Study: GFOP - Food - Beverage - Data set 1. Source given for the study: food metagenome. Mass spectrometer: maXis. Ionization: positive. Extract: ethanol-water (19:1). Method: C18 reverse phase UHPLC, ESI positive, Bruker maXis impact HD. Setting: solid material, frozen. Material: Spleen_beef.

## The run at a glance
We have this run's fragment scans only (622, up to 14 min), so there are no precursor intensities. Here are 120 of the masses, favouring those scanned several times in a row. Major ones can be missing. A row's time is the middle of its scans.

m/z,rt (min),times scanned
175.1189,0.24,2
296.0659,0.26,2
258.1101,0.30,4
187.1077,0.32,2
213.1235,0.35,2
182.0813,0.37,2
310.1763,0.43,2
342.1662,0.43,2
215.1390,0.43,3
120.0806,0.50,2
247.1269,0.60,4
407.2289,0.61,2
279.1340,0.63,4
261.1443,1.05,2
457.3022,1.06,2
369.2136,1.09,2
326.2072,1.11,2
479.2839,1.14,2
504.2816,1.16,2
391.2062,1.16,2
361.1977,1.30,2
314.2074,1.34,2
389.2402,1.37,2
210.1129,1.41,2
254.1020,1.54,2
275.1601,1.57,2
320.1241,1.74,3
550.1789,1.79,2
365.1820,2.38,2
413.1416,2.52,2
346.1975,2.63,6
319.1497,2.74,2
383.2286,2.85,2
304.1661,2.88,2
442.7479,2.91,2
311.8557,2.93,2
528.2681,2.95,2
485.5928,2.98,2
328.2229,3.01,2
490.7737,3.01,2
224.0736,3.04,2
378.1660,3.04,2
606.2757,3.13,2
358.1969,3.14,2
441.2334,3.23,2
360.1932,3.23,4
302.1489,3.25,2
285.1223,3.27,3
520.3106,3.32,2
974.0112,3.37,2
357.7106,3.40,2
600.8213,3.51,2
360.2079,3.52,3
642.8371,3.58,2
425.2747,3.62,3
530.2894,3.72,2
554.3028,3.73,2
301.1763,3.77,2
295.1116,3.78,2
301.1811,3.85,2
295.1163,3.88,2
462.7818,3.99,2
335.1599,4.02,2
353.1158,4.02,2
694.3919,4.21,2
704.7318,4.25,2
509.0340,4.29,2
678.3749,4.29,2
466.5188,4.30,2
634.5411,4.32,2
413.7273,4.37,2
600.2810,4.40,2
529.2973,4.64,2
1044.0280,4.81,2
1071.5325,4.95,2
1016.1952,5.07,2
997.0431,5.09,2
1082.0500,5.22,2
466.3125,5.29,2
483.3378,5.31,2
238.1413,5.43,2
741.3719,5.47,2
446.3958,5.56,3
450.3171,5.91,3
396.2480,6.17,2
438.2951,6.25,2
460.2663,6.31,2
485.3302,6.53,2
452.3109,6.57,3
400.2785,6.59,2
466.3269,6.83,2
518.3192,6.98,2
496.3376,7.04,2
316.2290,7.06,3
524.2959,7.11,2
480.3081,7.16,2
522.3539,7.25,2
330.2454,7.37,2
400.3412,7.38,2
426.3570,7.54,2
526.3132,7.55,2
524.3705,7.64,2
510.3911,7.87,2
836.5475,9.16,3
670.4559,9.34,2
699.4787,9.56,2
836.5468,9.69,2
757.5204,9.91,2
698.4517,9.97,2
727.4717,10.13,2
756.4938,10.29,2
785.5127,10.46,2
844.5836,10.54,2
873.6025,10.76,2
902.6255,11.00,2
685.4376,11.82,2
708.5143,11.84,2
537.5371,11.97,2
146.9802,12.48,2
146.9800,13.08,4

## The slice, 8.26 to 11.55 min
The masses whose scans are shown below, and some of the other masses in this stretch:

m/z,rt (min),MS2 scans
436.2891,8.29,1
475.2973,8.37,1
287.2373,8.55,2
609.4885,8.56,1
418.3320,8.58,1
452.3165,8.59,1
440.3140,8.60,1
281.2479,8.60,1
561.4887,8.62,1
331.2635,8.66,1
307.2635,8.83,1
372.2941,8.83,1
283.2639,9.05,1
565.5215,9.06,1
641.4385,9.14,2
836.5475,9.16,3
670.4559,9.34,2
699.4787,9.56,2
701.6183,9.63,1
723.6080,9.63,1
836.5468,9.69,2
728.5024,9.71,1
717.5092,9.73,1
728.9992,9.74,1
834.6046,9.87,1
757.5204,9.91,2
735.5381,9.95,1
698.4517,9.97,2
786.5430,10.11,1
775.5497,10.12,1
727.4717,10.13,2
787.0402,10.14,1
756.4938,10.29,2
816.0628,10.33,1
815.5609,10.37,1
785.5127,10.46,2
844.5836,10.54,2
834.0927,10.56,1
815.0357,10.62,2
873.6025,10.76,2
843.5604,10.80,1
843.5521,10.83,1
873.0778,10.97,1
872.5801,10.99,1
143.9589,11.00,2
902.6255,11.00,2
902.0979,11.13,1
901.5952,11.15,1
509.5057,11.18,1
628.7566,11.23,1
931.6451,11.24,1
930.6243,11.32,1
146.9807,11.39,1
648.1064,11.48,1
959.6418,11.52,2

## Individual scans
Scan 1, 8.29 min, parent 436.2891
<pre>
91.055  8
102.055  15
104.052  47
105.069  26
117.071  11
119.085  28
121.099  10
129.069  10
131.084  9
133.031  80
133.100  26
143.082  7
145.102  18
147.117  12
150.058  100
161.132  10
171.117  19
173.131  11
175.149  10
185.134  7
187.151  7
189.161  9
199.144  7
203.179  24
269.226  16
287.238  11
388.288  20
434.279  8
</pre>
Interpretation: Ion C25H42NO3S+, likely [M+H]+ of C25H41NO3S; structure open. Confidence 0.99. Likely class: Carboxylic acids and derivatives.
Assigned peaks:
91.055 C7H7+
102.055 C4H8NO2+
104.052 C4H10NS+
105.069 C8H9+
117.071 C9H9+
119.085 C9H11+
121.099 C9H13+
129.069 C10H9+
131.084 C10H11+
133.031 C5H9O2S+
133.100 C10H13+
145.102 C11H13+
147.117 C11H15+
150.058 C5H12NO2S+
161.132 C12H17+
171.117 C13H15+
173.131 C13H17+
175.149 C13H19+
185.134 C14H17+
187.151 C11H23S+
203.179 C15H23+
269.226 C20H29+ (C5H13NO3S lost)

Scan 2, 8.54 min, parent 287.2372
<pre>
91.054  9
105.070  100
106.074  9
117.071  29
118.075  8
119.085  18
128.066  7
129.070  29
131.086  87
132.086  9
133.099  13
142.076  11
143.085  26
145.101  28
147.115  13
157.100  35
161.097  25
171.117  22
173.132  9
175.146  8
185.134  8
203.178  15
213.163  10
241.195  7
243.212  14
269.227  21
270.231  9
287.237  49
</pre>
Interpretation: The ion is C20H31O+. Confidence 1.00.
Assigned peaks:
91.054 C7H7+ (C13H24O lost)
105.070 C8H9+ (C12H22O lost)
117.071 C9H9+ (C11H22O lost)
119.085 C9H11+ (C11H20O lost)
129.070 C10H9+ (C10H22O lost)
131.086 C10H11+ (C10H20O lost)
133.099 C10H13+ (C10H18O lost)
143.085 C11H11+ (C9H20O lost)
145.101 C11H13+ (C9H18O lost)
147.115 C11H15+ (C9H16O lost)
157.100 C12H13+ (C8H18O lost)
161.097 C11H13O+ (C9H18 lost)
171.117 C13H15+ (C7H16O lost)
173.132 C13H17+ (C7H14O lost)
203.178 C15H23+ (C5H8O lost)
213.163 C16H21+ (C4H10O lost)
241.195 C18H25+ (C2H6O lost)
243.212 C18H27+ (C2H4O lost)
269.227 C20H29+ (H2O lost)
287.237 C20H31O+ (precursor)

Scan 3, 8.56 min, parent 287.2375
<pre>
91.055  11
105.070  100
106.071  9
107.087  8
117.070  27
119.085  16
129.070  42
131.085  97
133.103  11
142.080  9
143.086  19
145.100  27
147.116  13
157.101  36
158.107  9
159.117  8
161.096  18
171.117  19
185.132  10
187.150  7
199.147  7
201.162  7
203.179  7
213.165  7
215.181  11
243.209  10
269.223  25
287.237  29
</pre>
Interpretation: The ion is C20H31O+. Confidence 1.00.
Assigned peaks:
91.055 C7H7+ (C13H24O lost)
105.070 C8H9+ (C12H22O lost)
117.070 C9H9+ (C11H22O lost)
119.085 C9H11+ (C11H20O lost)
129.070 C10H9+ (C10H22O lost)
131.085 C10H11+ (C10H20O lost)
133.103 C10H13+ (C10H18O lost)
143.086 C11H11+ (C9H20O lost)
145.100 C11H13+ (C9H18O lost)
147.116 C11H15+ (C9H16O lost)
157.101 C12H13+ (C8H18O lost)
159.117 C12H15+ (C8H16O lost)
161.096 C11H13O+ (C9H18 lost)
171.117 C13H15+ (C7H16O lost)
185.132 C14H17+ (C6H14O lost)
199.147 C15H19+ (C5H12O lost)
201.162 C15H21+ (C5H10O lost)
203.179 C15H23+ (C5H8O lost)
213.165 C16H21+ (C4H10O lost)
215.181 C16H23+ (C4H8O lost)
243.209 C18H27+ (C2H4O lost)
269.223 C20H29+ (H2O lost)
287.237 C20H31O+ (precursor)

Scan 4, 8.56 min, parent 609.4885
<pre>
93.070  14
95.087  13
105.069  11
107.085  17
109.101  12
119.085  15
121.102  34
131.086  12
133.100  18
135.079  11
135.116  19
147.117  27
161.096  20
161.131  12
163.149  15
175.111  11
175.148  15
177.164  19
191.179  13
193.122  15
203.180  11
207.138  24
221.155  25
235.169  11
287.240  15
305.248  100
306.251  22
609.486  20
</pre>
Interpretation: The ion is C40H65O4+. Confidence 0.98.
Assigned peaks:
93.070 C7H9+
105.069 C8H9+
107.085 C8H11+
109.101 C8H13+
119.085 C9H11+
121.102 C9H13+
131.086 C10H11+
133.100 C10H13+
135.079 C9H11O+
135.116 C10H15+
147.117 C11H15+
161.096 C11H13O+
161.131 C12H17+
163.149 C12H19+
175.111 C12H15O+
175.148 C13H19+
177.164 C13H21+
191.179 C14H23+
193.122 C12H17O2+
203.180 C15H23+
207.138 C13H19O2+
221.155 C14H21O2+
235.169 C15H23O2+
305.248 C20H33O2+
609.486 C40H65O4+ (precursor)

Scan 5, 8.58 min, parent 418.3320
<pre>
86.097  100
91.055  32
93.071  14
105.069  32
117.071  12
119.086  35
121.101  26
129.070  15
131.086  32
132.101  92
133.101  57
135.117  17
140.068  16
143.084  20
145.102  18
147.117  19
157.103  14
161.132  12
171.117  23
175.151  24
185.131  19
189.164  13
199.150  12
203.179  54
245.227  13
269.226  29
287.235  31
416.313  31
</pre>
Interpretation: [M+H]+ of FA 20:4 amide of leucine, C26H43NO3; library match, given at the level the spectrum supports. The chain is known only by its carbons and double bonds.
Assigned peaks:
86.097 C5H12N+
91.055 C7H7+
105.069 C8H9+
117.071 C9H9+
119.086 C9H11+
121.101 C9H13+
129.070 C10H9+
131.086 C10H11+
132.101 C6H14NO2+
133.101 C10H13+
135.117 C10H15+
143.084 C11H11+
145.102 C11H13+
147.117 C11H15+
161.132 C12H17+
171.117 C13H15+
185.131 C14H17+
189.164 C14H21+
203.179 C15H23+
245.227 C18H29+ (C8H15NO3 lost)
269.226 C20H29+ (C6H15NO3 lost)
287.235 C20H31O+ (C6H13NO2 lost)

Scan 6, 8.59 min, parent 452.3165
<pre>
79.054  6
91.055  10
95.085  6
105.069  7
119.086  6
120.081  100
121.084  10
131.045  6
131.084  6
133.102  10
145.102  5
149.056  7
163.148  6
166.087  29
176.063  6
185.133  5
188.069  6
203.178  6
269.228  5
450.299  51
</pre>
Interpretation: C29H41NO3, [M+H]+: FA 20:4 amide of phenylalanine or an isomer (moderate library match).
Assigned peaks:
79.054 C6H7+
91.055 C7H7+
95.085 C7H11+
105.069 C8H9+
119.086 C9H11+
120.081 C8H10N+
131.084 C10H11+
133.102 C10H13+
145.102 C11H13+
166.087 C9H12NO2+
185.133 C14H17+
203.178 C15H23+
269.228 C20H29+ (C9H13NO3 lost)

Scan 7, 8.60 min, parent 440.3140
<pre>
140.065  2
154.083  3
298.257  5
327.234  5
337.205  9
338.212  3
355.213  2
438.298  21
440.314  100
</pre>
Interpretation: Comes out with scan 5, and the two masses fit one molecule, C26H43NO3, as [M+H]+ there and [M+Na]+ here. The ion is then C26H43NNaO3+.

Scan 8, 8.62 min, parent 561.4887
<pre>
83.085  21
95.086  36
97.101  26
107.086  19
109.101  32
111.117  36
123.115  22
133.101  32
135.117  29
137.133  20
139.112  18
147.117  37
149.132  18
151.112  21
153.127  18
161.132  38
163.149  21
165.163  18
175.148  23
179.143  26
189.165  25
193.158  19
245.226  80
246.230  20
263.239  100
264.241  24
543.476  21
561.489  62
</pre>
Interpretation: The ion is C36H65O4+. Confidence 1.00.
Assigned peaks:
83.085 C6H11+
95.086 C7H11+
97.101 C7H13+
107.086 C8H11+
109.101 C8H13+
111.117 C8H15+
133.101 C10H13+
135.117 C10H15+
137.133 C10H17+
139.112 C9H15O+
147.117 C11H15+
149.132 C11H17+
151.112 C10H15O+
153.127 C10H17O+
161.132 C12H17+
163.149 C12H19+
165.163 C12H21+
175.148 C13H19+
179.143 C12H19O+
189.165 C14H21+
193.158 C13H21O+
245.226 C18H29+
263.239 C18H31O+
543.476 C36H63O3+ (H2O lost)
561.489 C36H65O4+ (precursor)

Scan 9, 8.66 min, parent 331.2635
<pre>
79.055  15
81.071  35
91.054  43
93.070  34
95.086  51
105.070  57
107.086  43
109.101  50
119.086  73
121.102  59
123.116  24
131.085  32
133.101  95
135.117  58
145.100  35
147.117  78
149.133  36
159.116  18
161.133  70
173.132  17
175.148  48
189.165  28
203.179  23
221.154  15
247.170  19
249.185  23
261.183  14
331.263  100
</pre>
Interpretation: The ion is C22H35O2+. Confidence 1.00.
Assigned peaks:
79.055 C6H7+
81.071 C6H9+
91.054 C7H7+
93.070 C7H9+
95.086 C7H11+
105.070 C8H9+
107.086 C8H11+
109.101 C8H13+
119.086 C9H11+
121.102 C9H13+
123.116 C9H15+
131.085 C10H11+
133.101 C10H13+ (C12H22O2 lost)
135.117 C10H15+ (C12H20O2 lost)
145.100 C11H13+ (C11H22O2 lost)
147.117 C11H15+ (C11H20O2 lost)
149.133 C11H17+ (C11H18O2 lost)
159.116 C12H15+ (C10H20O2 lost)
161.133 C12H17+ (C10H18O2 lost)
173.132 C13H17+ (C9H18O2 lost)
175.148 C13H19+ (C9H16O2 lost)
203.179 C15H23+ (C7H12O2 lost)
221.154 C14H21O2+ (C8H14 lost)
247.170 C16H23O2+ (C6H12 lost)
249.185 C16H25O2+ (C6H10 lost)
261.183 C17H25O2+ (C5H10 lost)
331.263 C22H35O2+ (precursor)

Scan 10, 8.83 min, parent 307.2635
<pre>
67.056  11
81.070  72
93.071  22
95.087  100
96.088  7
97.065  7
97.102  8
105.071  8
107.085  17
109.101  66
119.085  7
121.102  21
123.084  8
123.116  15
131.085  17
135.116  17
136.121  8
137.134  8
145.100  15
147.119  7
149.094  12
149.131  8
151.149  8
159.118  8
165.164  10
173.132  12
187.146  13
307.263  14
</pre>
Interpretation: Ion C20H35O2+, likely [M+H]+ of C20H34O2; structure open. Confidence 0.81.
Assigned peaks:
81.070 C6H9+
93.071 C7H9+
95.087 C7H11+
97.065 C6H9O+
97.102 C7H13+
107.085 C8H11+
109.101 C8H13+ (C12H22O2 lost)
119.085 C9H11+ (C11H24O2 lost)
121.102 C9H13+ (C11H22O2 lost)
123.116 C9H15+ (C11H20O2 lost)
131.085 C10H11+
135.116 C10H15+ (C10H20O2 lost)
137.134 C10H17+ (C10H18O2 lost)
145.100 C11H13+
149.094 C10H13O+ (C10H22O lost)
149.131 C11H17+ (C9H18O2 lost)
151.149 C11H19+ (C9H16O2 lost)
165.164 C12H21+ (C8H14O2 lost)
307.263 C20H35O2+ (precursor)

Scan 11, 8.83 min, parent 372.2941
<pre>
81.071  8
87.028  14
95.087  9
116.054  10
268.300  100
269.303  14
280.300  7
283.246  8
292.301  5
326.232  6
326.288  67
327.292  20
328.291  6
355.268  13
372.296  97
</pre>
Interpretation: Ion C21H42NO2S+, likely [M+H]+ of C21H41NO2S; structure open. Confidence 0.95. Likely class: Carboxylic acids and derivatives.
Assigned peaks:
81.071 C6H9+
87.028 C4H7S+
116.054 C5H10NS+
268.300 C18H38N+ (C3H4O2S lost)
280.300 C19H38N+ (C2H4O2S lost)
283.246 C18H35S+ (C3H7NO2 lost)
292.301 C20H38N+ (CH4O2S lost)
326.288 C20H40NS+ (CH2O2 lost)
355.268 C21H39O2S+ (NH3 lost)
372.296 C21H42NO2S+ (precursor)
Ranked candidates for C21H41NO2S [M+H]+:
0.22 CCCCCCCCCCCCCCCCCC1NC(C(=O)O)CS1 (in silico)
0.78 other

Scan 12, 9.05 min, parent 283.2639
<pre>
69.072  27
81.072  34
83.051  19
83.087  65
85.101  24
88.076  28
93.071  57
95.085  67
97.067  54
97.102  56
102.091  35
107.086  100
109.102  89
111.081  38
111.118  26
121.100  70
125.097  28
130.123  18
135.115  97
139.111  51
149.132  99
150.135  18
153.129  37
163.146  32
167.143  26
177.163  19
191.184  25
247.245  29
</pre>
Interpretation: By mass alone: 125.097 C8H13O+, 111.118 C8H15+, 109.102 C8H13+, 97.102 C7H13+, 85.101 C6H13+. No formula scored well. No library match.

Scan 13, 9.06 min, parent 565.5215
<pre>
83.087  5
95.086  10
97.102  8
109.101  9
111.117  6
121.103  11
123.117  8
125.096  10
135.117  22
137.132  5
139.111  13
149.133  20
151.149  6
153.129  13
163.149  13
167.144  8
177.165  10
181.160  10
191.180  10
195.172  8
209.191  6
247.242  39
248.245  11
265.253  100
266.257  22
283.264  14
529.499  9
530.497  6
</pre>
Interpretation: The ion is C36H69O4+. Confidence 1.00.
Assigned peaks:
95.086 C7H11+
97.102 C7H13+
109.101 C8H13+
111.117 C8H15+
123.117 C9H15+
125.096 C8H13O+
135.117 C10H15+
137.132 C10H17+
139.111 C9H15O+
149.133 C11H17+
151.149 C11H19+
163.149 C12H19+
167.144 C11H19O+
177.165 C13H21+
191.180 C14H23+
195.172 C13H23O+
209.191 C14H25O+
247.242 C18H31+
265.253 C18H33O+
283.264 C18H35O2+
529.499 C36H65O2+ (2 H2O lost)

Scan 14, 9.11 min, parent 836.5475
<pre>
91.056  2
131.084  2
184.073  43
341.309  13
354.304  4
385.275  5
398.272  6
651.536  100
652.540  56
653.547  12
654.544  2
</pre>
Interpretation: phosphatidylserine; PS 40:6; C46H78NO10P; [M+H]+.
Assigned peaks:
385.275 C25H37O3+

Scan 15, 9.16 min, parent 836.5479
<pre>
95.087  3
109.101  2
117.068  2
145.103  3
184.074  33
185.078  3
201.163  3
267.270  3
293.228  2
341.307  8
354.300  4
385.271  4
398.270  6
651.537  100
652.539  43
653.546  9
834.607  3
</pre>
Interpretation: The ion is C46H79NO10P+.

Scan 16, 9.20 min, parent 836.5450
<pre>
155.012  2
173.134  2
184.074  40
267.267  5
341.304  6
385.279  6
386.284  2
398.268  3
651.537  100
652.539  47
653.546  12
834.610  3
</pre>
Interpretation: [M+H]+ of PS 40:6, C46H78NO10P (rule-based lipid annotation).
Assigned peaks:
267.267 C18H35O+
341.304 C21H41O3+

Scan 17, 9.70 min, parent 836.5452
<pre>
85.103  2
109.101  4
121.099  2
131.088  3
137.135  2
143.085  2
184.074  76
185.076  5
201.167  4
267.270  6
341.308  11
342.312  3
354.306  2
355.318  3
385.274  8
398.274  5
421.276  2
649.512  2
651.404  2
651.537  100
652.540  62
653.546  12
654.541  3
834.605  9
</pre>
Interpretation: PS 40:6, C46H78NO10P, [M+H]+; phosphatidylserine by its class-specific fragments.
Assigned peaks:
109.101 C8H13+
267.270 C18H35O+

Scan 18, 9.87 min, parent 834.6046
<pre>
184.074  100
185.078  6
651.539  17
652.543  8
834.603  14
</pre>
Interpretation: PC 40:6, C48H84NO8P, [M+H]+; phosphatidylcholine by its class-specific fragments. Only the total of carbons and double bonds is known.
Assigned peaks:
651.539 C43H71O4+ (C5H14NO4P lost)
834.603 C48H85NO8P+ (precursor)

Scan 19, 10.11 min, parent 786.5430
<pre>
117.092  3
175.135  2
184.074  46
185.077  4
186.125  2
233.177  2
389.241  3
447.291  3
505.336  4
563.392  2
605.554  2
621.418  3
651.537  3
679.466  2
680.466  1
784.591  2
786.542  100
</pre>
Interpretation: Tentative composition C46H77NO7P+. Another ion of the same compound would help confirm this. Confidence 0.60.
Assigned peaks:
117.092 C6H13O2+
447.291 C30H39O3+
651.537 C43H71O4+ (C3H6NO3P lost)
786.542 C46H77NO7P+ (precursor)

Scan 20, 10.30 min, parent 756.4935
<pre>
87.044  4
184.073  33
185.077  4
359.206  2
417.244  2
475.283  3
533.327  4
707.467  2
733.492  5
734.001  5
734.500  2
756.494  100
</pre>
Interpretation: Tentatively the lipid PC 36:8 (C44H72NO8P, [M+H-H2O]+). This scan alone may not settle the call. Confidence 0.54.
Assigned peaks:
87.044 C4H7O2+
184.073 C5H15NO4P+
417.244 C28H33O3+
756.494 C44H71NO7P+ (precursor)

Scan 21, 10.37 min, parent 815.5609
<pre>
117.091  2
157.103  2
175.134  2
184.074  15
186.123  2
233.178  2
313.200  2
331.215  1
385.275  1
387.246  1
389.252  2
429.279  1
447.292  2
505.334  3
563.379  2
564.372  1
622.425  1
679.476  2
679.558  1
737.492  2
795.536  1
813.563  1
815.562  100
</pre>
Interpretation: Tentative composition C45H81N2NaO7P+. Another ion of the same compound would help confirm this. Confidence 0.52.
Assigned peaks:
117.091 C6H13O2+
505.334 C23H51N2NaO6P+
815.562 C45H81N2NaO7P+ (precursor)

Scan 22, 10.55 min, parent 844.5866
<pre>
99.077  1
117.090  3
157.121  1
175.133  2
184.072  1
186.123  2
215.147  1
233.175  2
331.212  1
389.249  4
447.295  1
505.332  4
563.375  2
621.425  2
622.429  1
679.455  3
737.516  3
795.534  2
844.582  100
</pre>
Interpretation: Tentative composition C49H83NO8P+. This scan alone may not settle the call. Confidence 0.71.
Assigned peaks:
117.090 C6H13O2+
157.121 C9H17O2+
175.133 C9H19O3+
184.072 C5H15NO4P+
233.175 C12H25O4+
621.425 C36H62O6P+
737.516 C42H74O8P+ (C7H9N lost)
795.534 C48H76O7P+
844.582 C49H83NO8P+ (precursor)

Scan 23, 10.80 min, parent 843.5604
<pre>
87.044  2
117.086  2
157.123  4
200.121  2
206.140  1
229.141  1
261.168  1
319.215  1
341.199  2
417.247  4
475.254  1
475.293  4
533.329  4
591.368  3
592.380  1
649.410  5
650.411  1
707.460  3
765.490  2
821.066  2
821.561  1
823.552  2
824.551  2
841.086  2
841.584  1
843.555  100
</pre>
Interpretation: Neutral losses: HF to 823.552. By mass alone: 157.123 C9H17O2+, 87.044 C4H7O2+. No formula scored well. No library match.

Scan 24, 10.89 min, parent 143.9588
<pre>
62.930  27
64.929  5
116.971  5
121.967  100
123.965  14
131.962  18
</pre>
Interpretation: Likely inorganic or metal-containing ion. Confidence 0.80.

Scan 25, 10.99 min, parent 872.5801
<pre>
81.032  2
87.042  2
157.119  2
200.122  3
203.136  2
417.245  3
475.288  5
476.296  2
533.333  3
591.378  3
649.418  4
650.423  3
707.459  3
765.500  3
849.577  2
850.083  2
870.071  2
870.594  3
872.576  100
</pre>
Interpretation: Tentative composition C50H83NO9P+. This scan alone may not settle the call.

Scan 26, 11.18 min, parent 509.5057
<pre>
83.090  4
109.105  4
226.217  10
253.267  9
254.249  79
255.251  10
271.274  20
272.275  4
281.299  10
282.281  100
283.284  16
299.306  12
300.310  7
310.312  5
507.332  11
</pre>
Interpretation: Ion C32H65N2O2+, likely [M+H]+ of C32H64N2O2; structure open. Confidence 0.95.
Assigned peaks:
226.217 C14H28NO+
254.249 C16H32NO+
271.274 C16H35N2O+
282.281 C18H36NO+
299.306 C18H39N2O+
310.312 C20H40NO+ (C12H25NO lost)
Ranked candidates for C32H64N2O2 [M+H]+:
0.50 N-[2-(tetradecanoylamino)ethyl]hexadecanamide, CCCCCCCCCCCCCCCC(=O)NCCNC(=O)CCCCCCCCCCCCC
0.50 other

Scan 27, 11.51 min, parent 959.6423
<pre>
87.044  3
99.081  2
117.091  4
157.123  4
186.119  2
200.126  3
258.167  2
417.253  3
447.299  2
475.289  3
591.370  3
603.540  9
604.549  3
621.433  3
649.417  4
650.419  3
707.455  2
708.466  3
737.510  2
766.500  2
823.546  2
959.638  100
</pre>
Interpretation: By mass alone: 99.081 C6H11O+, 87.044 C4H7O2+. No formula scored well. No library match.

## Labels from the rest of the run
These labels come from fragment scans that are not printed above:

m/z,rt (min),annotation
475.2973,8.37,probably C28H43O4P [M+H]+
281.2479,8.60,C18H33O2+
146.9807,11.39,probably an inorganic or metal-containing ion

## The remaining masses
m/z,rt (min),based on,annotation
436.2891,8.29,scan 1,probably C25H41NO3S [M+H]+
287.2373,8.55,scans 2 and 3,C20H31O+
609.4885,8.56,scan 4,C40H65O4+
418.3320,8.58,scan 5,"putatively FA 20:4 amide of leucine, C26H43NO3 [M+H]+"
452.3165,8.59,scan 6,"tentatively FA 20:4 amide of phenylalanine or an isomer, C29H41NO3 [M+H]+"
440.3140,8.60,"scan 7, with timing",probably [M+Na]+ of the molecule that gives 418.3320 (putatively FA 20:4 amide of leucine)
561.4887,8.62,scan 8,C36H65O4+
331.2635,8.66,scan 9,C22H35O2+
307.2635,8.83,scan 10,probably C20H34O2 [M+H]+
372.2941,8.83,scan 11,probably C21H41NO2S [M+H]+
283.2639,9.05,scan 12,unknown
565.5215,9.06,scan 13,C36H69O4+
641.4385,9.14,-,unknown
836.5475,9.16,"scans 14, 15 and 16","PS 40:6, C46H78NO10P [M+H]+"
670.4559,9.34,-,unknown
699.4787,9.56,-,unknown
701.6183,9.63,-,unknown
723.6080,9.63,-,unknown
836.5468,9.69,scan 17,"PS 40:6, C46H78NO10P [M+H]+"
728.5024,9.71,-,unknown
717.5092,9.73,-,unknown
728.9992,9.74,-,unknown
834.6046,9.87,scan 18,"PC 40:6, C48H84NO8P [M+H]+"
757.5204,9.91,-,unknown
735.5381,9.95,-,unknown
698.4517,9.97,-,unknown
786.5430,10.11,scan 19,tentatively C46H77NO7P+
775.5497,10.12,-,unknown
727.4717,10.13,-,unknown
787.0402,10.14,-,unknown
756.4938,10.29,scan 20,"tentatively PC 36:8, C44H72NO8P [M+H-H2O]+"
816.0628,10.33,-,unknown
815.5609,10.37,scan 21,tentatively C45H81N2NaO7P+
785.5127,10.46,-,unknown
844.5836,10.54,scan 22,tentatively C49H83NO8P+
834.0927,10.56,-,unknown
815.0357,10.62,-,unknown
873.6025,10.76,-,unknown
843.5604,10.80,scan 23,unknown
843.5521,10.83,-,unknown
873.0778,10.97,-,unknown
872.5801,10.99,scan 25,tentatively C50H83NO9P+
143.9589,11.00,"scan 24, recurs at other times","probably an inorganic or metal-containing ion (perhaps background, or a peak's tail)"
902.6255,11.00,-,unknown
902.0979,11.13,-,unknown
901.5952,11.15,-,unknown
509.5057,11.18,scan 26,probably C32H64N2O2 [M+H]+
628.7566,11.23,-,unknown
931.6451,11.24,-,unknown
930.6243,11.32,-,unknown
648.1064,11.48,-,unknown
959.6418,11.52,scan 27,unknown

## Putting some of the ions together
- At 8.58 min, 2 masses probably come from one molecule, putatively FA 20:4 amide of leucine (C26H43NO3): 418.3320 [M+H]+ and 440.3140 [M+Na]+.